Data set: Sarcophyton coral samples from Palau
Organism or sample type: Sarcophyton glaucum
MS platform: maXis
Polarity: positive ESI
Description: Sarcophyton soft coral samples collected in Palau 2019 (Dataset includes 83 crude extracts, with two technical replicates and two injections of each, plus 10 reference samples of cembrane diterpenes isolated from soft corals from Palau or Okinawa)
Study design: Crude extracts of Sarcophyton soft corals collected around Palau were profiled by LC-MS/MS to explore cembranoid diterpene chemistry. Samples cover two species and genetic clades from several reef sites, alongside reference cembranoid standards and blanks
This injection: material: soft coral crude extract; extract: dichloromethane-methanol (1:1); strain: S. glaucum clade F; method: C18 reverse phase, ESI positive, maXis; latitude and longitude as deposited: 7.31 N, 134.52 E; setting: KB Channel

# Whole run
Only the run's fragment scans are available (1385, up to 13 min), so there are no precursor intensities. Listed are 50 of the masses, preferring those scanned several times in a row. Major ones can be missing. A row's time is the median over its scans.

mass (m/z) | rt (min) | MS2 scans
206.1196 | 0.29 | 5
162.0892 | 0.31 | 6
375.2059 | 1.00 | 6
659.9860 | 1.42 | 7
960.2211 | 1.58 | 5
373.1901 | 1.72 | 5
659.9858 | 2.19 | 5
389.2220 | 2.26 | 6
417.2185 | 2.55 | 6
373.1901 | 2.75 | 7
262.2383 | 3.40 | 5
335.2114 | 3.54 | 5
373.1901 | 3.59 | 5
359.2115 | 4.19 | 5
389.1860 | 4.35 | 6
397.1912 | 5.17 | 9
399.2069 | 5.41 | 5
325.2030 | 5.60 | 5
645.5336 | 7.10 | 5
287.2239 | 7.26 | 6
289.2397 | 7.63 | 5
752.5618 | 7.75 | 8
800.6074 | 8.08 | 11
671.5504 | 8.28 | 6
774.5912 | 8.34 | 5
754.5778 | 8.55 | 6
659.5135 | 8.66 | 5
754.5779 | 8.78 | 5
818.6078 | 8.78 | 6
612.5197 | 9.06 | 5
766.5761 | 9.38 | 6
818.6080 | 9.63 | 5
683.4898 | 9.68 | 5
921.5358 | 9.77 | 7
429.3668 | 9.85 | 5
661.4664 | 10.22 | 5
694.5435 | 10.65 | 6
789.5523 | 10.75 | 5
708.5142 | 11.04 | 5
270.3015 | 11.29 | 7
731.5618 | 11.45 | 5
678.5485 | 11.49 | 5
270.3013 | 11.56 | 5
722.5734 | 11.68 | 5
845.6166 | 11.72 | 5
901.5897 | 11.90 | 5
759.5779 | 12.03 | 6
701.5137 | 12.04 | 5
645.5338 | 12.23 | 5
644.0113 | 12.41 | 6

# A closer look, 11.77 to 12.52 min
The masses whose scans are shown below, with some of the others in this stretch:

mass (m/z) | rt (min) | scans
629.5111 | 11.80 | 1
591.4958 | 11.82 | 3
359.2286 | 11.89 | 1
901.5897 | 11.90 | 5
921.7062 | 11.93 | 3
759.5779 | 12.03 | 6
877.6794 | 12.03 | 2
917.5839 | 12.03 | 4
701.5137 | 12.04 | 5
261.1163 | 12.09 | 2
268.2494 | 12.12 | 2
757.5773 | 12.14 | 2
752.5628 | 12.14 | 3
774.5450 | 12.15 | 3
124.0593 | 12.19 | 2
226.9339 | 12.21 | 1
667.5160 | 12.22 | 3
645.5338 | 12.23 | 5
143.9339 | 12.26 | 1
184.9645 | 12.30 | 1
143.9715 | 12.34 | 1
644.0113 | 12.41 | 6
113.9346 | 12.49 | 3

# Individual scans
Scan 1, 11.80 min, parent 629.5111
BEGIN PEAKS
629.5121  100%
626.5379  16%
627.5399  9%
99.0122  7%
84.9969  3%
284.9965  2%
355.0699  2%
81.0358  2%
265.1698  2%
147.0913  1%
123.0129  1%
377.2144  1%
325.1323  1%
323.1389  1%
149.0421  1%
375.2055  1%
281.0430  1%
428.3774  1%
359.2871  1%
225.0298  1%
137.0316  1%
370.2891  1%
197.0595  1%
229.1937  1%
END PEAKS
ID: Likely inorganic or metal-containing ion.

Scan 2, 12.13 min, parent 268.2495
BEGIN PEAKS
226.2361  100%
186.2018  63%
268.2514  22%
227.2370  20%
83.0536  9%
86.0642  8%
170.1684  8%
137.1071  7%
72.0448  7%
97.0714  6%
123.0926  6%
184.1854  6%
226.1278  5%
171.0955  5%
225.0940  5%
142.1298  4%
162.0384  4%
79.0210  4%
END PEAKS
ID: Small ions: 137.1071 C8H13N2+.

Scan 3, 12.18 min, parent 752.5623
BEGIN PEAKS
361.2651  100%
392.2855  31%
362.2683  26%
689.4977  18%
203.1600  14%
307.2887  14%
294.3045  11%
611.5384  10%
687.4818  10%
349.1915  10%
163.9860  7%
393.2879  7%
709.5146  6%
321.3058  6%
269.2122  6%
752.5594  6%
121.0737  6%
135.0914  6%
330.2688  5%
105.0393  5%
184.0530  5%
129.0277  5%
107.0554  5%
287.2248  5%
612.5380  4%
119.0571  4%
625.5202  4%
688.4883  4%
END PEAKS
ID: The ion is C43H79NO7P+. A better scan would help confirm this.

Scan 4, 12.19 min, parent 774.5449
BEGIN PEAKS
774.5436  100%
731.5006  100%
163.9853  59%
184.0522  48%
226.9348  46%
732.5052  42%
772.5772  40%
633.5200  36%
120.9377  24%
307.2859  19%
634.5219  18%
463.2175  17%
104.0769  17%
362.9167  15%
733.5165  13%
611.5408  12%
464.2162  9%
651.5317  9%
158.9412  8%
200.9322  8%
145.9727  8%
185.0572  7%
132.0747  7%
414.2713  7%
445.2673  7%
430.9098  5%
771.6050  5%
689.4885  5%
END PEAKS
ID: Tentative composition C43H78NNaO7P+. Another ion of the same compound would help confirm this.
Fragment ions: 774.5436 precursor | 731.5006 C41H73NaO7P+ (loss of C2H5N) | 633.5200 C41H70NaO3+ (loss of C2H8NO4P) | 611.5408 C41H71O3+ (loss of C2H7NNaO4P) | 464.2162 C22H36NNaO6P+ | 445.2673 C21H43NaO6P+

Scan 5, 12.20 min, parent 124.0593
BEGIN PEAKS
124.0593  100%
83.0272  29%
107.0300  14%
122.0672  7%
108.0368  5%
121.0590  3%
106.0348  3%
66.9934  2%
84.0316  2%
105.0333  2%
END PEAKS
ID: Tentative composition C2H7N5Na+. This spectrum alone may not be enough to confirm it.

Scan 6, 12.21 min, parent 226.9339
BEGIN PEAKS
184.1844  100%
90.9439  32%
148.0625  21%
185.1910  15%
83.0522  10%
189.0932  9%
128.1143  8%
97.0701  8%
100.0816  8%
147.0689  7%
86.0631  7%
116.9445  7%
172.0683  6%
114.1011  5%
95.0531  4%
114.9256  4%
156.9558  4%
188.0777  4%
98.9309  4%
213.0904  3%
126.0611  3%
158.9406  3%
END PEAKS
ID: Likely inorganic or metal-containing ion. A better scan would help confirm this.

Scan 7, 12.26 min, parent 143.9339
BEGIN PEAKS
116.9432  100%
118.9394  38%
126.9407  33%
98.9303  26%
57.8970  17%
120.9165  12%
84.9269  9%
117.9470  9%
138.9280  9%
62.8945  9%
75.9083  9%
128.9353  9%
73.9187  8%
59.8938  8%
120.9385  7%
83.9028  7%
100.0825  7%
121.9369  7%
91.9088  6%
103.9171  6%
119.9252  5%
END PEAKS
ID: Likely inorganic or metal-containing ion.

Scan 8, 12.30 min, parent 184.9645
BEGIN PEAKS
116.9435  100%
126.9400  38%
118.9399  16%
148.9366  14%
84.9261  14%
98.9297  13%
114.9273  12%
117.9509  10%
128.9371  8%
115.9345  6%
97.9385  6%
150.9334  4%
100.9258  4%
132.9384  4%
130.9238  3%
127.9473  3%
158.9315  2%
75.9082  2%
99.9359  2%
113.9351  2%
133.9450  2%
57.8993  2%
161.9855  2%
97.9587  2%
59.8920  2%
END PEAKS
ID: Likely inorganic or metal-containing ion.

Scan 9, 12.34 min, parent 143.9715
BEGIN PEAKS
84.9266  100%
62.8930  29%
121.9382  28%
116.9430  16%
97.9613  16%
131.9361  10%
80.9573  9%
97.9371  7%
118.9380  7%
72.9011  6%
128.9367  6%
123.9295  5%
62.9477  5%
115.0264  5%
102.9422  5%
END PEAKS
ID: Likely inorganic or metal-containing ion.

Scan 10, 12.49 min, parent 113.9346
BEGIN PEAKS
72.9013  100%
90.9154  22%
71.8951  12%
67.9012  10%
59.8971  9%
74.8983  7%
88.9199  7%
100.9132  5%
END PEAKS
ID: Likely inorganic or metal-containing ion.

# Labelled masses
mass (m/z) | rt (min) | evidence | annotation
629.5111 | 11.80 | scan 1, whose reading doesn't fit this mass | no label
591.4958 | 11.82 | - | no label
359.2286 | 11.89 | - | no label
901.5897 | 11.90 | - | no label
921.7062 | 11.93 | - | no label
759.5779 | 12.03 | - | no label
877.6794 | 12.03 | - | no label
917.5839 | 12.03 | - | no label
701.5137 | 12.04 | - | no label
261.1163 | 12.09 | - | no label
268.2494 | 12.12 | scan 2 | no label
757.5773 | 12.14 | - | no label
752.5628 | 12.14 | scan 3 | probably C43H79NO7P+
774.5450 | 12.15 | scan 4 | tentatively C43H78NNaO7P+
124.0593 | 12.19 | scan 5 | tentatively C2H7N5Na+
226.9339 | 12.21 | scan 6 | probably an inorganic or metal-containing ion
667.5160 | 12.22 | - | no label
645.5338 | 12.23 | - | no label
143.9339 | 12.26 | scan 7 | probably an inorganic or metal-containing ion
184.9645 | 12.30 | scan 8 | probably an inorganic or metal-containing ion
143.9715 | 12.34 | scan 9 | probably an inorganic or metal-containing ion
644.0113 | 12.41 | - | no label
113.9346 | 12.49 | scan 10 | probably an inorganic or metal-containing ion